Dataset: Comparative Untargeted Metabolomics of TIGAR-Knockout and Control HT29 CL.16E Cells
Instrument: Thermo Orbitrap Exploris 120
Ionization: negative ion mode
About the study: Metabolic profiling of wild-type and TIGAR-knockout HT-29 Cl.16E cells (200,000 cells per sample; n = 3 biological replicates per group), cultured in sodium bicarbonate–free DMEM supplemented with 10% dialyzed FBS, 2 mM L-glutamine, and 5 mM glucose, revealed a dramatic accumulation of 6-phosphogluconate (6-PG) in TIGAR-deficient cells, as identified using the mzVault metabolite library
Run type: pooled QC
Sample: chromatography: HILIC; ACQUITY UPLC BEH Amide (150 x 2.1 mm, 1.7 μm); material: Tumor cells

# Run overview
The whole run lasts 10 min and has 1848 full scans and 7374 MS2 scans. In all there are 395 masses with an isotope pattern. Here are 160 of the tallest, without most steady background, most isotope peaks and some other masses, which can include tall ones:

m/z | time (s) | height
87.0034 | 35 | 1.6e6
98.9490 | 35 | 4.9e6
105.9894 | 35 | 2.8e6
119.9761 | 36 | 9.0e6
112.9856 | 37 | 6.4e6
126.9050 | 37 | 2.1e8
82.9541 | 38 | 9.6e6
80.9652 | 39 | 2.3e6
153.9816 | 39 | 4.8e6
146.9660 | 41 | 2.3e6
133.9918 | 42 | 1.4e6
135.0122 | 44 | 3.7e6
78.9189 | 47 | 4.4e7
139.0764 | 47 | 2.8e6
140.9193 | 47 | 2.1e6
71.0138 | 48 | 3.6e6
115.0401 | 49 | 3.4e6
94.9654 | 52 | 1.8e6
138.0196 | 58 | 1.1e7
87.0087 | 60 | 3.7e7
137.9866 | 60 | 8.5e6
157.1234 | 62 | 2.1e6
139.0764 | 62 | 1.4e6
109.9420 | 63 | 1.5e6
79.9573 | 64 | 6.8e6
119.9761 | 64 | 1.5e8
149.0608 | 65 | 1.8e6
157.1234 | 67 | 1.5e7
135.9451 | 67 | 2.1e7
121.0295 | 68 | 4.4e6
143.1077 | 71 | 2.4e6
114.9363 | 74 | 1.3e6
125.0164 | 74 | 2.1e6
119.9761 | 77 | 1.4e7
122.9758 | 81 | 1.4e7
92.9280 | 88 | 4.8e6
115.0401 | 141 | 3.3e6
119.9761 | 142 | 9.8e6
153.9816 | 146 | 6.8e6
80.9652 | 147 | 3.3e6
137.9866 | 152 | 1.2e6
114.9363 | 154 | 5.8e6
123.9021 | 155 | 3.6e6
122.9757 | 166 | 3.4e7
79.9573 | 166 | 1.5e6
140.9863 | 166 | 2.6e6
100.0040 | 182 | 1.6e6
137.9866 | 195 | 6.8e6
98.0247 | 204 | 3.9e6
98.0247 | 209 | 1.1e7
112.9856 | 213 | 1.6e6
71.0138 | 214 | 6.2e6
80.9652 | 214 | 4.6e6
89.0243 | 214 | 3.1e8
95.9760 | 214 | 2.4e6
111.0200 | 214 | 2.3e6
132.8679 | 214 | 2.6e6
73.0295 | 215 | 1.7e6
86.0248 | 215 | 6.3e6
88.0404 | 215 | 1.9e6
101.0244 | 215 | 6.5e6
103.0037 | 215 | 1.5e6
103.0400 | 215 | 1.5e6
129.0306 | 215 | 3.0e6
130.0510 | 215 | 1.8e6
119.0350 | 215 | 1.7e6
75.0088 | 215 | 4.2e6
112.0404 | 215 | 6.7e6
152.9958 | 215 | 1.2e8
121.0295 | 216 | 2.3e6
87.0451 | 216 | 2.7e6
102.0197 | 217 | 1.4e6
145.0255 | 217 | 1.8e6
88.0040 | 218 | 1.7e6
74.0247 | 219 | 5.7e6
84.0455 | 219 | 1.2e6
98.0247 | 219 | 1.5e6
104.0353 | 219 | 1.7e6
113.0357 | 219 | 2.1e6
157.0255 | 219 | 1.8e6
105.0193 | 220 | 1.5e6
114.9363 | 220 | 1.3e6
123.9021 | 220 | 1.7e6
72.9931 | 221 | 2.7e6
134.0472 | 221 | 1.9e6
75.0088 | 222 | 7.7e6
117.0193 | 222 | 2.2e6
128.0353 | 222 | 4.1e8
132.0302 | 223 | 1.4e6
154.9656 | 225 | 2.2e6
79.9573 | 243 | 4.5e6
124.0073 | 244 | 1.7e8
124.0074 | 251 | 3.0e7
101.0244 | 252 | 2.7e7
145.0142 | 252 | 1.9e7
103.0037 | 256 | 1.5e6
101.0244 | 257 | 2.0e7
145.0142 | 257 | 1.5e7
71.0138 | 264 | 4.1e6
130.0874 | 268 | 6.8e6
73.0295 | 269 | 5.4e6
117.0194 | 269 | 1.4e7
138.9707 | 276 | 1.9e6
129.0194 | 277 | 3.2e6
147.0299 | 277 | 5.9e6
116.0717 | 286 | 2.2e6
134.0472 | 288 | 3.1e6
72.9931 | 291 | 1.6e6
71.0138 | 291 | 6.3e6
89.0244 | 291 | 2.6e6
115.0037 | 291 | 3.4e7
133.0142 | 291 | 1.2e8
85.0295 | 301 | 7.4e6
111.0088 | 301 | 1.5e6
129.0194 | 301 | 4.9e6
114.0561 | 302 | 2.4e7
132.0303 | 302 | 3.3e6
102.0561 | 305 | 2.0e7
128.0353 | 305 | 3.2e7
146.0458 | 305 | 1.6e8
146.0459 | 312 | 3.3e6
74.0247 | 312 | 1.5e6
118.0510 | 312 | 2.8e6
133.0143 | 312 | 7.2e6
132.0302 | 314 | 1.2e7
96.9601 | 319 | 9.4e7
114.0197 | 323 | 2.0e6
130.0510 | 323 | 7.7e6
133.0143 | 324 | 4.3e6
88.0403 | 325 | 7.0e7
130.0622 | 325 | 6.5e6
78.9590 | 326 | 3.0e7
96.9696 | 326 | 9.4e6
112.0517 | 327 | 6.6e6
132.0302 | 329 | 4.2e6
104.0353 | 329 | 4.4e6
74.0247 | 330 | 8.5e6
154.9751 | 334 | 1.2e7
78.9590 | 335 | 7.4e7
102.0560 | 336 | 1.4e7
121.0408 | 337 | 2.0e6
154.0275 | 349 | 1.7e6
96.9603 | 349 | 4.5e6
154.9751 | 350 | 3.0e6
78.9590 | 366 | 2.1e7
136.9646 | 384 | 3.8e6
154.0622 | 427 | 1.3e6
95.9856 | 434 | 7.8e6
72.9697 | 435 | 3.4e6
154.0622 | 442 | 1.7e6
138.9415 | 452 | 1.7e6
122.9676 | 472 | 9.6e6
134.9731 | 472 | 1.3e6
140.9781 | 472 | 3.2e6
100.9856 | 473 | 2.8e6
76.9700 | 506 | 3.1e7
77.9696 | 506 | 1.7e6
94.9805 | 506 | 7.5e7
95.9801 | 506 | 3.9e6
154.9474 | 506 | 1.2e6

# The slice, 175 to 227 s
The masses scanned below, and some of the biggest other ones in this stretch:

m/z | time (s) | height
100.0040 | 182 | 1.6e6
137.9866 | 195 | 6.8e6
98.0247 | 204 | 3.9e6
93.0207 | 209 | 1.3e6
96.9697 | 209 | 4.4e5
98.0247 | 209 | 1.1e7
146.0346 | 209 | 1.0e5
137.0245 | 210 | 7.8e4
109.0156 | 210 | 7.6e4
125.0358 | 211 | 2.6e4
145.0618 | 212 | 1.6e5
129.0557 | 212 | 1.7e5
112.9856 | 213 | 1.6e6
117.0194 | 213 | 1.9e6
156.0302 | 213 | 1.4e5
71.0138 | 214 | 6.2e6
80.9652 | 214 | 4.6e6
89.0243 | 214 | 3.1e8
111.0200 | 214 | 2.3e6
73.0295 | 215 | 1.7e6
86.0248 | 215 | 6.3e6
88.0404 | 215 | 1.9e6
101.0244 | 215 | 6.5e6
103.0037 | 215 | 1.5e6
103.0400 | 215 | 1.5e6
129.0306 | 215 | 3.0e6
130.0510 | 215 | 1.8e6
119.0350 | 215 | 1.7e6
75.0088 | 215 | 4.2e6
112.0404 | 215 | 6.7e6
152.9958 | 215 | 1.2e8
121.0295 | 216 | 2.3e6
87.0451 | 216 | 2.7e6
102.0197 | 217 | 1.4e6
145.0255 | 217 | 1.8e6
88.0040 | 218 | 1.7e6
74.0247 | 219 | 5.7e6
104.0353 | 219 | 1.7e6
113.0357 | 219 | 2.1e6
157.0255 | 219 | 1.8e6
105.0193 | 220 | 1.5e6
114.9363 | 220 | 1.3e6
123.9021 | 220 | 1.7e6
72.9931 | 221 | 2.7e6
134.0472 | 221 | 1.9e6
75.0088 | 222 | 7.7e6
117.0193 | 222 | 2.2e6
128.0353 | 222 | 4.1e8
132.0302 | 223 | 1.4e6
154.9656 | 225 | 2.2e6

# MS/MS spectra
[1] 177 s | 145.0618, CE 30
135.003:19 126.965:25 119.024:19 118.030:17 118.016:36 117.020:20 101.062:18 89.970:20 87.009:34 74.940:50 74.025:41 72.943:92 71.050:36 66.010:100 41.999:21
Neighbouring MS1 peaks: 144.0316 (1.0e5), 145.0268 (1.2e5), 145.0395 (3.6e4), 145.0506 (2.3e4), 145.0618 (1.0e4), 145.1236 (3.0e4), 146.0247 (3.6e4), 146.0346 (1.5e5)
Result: Ion formula C5H9N2O3-; adduct and structure open. This scan alone may not settle the call. The spectrum may be mixed.

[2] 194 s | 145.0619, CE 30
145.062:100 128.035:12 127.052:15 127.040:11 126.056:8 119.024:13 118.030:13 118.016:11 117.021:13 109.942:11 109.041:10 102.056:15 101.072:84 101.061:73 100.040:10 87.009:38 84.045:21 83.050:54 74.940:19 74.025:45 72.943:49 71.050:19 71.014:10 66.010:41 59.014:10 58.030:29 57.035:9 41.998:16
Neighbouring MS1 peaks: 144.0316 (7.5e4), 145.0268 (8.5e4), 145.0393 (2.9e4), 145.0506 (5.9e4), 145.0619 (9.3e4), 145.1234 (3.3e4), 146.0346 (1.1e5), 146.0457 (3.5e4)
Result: C5H9N2O3-; most likely C5H10N2O3 as [M-H]-. No structure assigned.

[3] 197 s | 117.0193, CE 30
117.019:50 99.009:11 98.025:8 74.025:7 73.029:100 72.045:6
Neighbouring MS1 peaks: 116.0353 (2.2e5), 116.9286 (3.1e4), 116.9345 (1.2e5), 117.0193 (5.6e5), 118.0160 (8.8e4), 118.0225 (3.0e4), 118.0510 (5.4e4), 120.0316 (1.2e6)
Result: Ion formula C4H5O4-; adduct and structure open.

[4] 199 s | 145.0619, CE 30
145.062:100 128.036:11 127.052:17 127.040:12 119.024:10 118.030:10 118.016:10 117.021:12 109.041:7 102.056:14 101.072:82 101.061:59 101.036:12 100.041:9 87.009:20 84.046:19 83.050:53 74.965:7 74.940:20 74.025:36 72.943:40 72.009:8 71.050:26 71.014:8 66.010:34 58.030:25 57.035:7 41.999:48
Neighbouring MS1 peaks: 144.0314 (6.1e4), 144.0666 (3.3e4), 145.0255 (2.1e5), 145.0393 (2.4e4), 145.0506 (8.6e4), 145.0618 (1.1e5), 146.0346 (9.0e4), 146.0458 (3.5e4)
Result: C5H9N2O3-; most likely C5H10N2O3 as [M-H]-. No structure assigned.
Possible structures for C5H10N2O3 [M-H]- (probability): Glutamine, NC(=O)CCC(N)C(=O)O, p=0.45; Ala-gly, CC(N)C(=O)NCC(=O)O, p=0.17; Hydroxypiperazic acid, O=C(O)N1CCNCC1O, p=0.03; not listed, p=0.35

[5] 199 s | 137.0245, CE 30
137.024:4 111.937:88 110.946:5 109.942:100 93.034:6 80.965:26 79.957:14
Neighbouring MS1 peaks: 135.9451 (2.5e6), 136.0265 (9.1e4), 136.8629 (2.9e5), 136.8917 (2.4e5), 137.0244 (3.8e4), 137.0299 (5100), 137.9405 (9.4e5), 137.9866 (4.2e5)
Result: C7H5O3-; most likely C7H6O3 as [M-H]-. No structure assigned. The spectrum may be mixed.

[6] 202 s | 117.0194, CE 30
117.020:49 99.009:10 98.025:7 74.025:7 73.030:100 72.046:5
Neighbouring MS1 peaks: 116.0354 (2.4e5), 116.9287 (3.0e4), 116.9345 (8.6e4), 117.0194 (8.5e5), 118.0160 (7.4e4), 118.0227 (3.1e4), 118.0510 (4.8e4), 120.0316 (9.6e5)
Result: Ion formula C4H5O4-; adduct and structure open.

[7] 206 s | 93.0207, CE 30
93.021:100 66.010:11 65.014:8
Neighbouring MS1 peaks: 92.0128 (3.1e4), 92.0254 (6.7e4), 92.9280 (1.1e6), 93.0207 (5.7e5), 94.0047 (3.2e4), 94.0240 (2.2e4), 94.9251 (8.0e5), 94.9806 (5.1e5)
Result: C3HN4-; most likely C3H2N4 as [M-H]-. No structure assigned.
Possible structures for C3H2N4 [M-H]- (probability): 2H-triazole-4-carbonitrile, N#Cc1cn[nH]n1, p=0.13; hydrazonomalononitrile, N#CC(C#N)=NN, p=0.10; 1H-1,2,4-triazole-5-carbonitrile, N#Cc1ncn[nH]1, p=0.09; not listed, p=0.68

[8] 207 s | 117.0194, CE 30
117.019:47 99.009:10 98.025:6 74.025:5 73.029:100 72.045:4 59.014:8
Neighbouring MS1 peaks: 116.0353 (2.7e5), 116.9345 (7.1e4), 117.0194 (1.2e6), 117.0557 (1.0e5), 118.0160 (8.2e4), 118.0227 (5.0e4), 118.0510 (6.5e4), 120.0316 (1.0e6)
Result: Ion formula C4H5O4-; adduct and structure open.

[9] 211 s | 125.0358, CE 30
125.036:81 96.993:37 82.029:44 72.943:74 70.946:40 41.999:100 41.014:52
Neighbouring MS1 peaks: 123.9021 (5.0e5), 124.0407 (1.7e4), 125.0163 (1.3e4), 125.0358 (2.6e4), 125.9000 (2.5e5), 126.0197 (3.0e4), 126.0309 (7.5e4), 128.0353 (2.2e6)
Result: Ion formula C5H5N2O2-; adduct and structure open.

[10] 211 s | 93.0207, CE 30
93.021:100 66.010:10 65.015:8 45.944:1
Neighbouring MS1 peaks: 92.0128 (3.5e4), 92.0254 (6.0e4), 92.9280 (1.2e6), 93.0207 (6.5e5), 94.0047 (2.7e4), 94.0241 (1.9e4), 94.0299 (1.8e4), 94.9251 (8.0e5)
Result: C3HN4-; most likely C3H2N4 as [M-H]-. No structure assigned.

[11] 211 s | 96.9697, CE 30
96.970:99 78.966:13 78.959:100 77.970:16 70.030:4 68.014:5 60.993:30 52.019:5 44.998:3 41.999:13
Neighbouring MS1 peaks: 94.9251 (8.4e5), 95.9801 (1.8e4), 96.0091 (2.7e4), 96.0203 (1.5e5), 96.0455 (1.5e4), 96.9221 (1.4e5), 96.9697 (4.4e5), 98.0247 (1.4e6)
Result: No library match. No formula scored well. Losses from the precursor: H2O to 78.959, HCl to 60.993.

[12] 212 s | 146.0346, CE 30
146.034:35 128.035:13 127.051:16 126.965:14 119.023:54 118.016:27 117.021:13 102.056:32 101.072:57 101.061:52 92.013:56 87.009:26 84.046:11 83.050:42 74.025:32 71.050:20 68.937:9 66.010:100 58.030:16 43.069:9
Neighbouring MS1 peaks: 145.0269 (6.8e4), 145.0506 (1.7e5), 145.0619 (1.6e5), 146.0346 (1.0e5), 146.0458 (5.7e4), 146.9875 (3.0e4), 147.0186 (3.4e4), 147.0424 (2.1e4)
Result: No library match. No formula scored well. Losses from the precursor: HCN to 119.023. Low-mass fragments fit 87.009 C3H3O3-, 83.050 C5H7O-, 74.025 C2H4NO2-. The spectrum may be mixed.

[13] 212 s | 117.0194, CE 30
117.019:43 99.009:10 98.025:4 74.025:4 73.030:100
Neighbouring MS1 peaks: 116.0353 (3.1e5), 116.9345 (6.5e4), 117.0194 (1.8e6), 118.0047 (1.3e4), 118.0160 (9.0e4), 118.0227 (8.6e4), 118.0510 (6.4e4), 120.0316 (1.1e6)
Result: Ion formula C4H5O4-; adduct and structure open.

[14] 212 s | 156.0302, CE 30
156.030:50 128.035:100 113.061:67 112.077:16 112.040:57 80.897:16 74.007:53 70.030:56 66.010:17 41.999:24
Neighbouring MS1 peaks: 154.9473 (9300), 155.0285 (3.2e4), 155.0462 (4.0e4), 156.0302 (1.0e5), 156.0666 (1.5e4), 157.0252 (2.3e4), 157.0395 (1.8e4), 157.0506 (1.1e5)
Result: Tentative composition C6H6NO4-.

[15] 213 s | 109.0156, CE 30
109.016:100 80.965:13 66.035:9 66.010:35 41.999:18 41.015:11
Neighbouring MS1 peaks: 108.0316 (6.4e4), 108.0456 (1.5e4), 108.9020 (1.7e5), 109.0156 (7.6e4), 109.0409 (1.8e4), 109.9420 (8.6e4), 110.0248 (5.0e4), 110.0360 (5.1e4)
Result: Ion formula C3HN4O-; adduct and structure open.

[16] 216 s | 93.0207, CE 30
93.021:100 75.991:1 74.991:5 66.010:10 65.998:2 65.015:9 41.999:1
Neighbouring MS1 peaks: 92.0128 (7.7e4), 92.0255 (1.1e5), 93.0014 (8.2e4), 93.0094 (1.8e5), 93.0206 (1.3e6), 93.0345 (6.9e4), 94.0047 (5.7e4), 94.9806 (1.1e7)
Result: C3HN4-; most likely C3H2N4 as [M-H]-. No structure assigned.

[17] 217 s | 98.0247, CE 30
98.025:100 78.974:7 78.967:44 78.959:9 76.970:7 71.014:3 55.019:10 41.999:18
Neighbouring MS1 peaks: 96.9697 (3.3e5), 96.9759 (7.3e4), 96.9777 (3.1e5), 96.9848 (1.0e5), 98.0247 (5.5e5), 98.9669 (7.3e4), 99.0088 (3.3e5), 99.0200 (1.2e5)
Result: Tentative composition C4H4NO2-.

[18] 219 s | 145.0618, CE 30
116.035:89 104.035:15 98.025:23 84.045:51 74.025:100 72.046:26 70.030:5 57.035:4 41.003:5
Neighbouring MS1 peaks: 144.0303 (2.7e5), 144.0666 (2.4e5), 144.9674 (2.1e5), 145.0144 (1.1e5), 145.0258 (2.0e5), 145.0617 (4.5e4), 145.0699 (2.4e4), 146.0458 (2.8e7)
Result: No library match. No formula scored well. Low-mass fragments fit 116.035 C4H6NO3-, 98.025 C4H4NO2-, 84.045 C4H6NO-, 74.025 C2H4NO2-, 72.046 C3H6NO-. The spectrum may be mixed.

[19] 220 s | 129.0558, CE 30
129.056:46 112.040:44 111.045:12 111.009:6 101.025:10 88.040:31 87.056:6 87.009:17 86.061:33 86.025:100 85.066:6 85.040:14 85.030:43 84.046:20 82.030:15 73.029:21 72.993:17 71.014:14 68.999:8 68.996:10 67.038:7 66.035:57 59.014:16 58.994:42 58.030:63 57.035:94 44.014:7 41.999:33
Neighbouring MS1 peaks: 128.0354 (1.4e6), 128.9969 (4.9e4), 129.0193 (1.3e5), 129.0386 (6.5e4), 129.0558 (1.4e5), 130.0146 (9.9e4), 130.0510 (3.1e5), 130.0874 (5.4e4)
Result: Ion formula C6H9O3-; adduct and structure open. The spectrum may be mixed.

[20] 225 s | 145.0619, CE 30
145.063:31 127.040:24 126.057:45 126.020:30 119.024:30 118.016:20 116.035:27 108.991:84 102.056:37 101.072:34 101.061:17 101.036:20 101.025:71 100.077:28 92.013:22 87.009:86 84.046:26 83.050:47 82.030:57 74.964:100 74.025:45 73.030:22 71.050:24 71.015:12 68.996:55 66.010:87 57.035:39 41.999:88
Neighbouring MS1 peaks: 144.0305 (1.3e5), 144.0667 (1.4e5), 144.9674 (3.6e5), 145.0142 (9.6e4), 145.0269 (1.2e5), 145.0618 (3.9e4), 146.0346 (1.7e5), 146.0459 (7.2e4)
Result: Ion formula C5H9N2O3-; adduct and structure open. The spectrum may be mixed.

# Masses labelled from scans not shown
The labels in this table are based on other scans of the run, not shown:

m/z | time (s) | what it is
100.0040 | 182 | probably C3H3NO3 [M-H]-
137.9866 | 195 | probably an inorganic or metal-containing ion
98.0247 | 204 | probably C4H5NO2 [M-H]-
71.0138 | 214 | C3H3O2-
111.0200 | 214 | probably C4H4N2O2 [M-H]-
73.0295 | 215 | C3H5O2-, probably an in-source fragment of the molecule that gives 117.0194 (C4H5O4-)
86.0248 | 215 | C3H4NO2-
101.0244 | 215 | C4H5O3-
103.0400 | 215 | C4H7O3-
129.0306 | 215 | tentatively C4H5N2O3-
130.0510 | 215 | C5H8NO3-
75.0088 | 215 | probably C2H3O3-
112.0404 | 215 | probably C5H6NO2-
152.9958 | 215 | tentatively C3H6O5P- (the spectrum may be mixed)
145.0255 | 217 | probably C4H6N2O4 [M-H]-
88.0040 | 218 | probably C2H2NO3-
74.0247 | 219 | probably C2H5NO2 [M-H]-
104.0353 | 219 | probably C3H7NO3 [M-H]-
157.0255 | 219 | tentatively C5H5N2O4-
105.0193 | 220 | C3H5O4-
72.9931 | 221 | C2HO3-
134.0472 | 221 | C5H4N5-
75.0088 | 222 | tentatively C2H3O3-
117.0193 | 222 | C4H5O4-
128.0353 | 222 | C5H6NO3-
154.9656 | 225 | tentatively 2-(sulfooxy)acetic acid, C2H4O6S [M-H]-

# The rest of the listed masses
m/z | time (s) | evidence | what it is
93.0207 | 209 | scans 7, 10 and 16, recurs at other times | probably C3H2N4 [M-H]- (perhaps background, or a peak's tail)
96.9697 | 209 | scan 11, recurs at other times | no label (perhaps background, or a peak's tail)
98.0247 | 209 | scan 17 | tentatively C4H4NO2-
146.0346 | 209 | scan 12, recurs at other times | no label (perhaps background, or a peak's tail)
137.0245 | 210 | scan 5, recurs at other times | probably C7H6O3 [M-H]- (the spectrum may be mixed) (perhaps background, or a peak's tail)
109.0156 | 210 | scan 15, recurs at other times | C3HN4O- (perhaps background, or a peak's tail)
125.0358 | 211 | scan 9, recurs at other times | C5H5N2O2- (perhaps background, or a peak's tail)
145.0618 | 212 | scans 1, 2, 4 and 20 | probably C5H10N2O3 [M-H]-
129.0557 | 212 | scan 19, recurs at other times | probably C6H9O3- (the spectrum may be mixed) (perhaps background, or a peak's tail)
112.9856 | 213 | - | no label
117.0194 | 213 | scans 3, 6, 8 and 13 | C4H5O4-
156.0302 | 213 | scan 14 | tentatively C6H6NO4-
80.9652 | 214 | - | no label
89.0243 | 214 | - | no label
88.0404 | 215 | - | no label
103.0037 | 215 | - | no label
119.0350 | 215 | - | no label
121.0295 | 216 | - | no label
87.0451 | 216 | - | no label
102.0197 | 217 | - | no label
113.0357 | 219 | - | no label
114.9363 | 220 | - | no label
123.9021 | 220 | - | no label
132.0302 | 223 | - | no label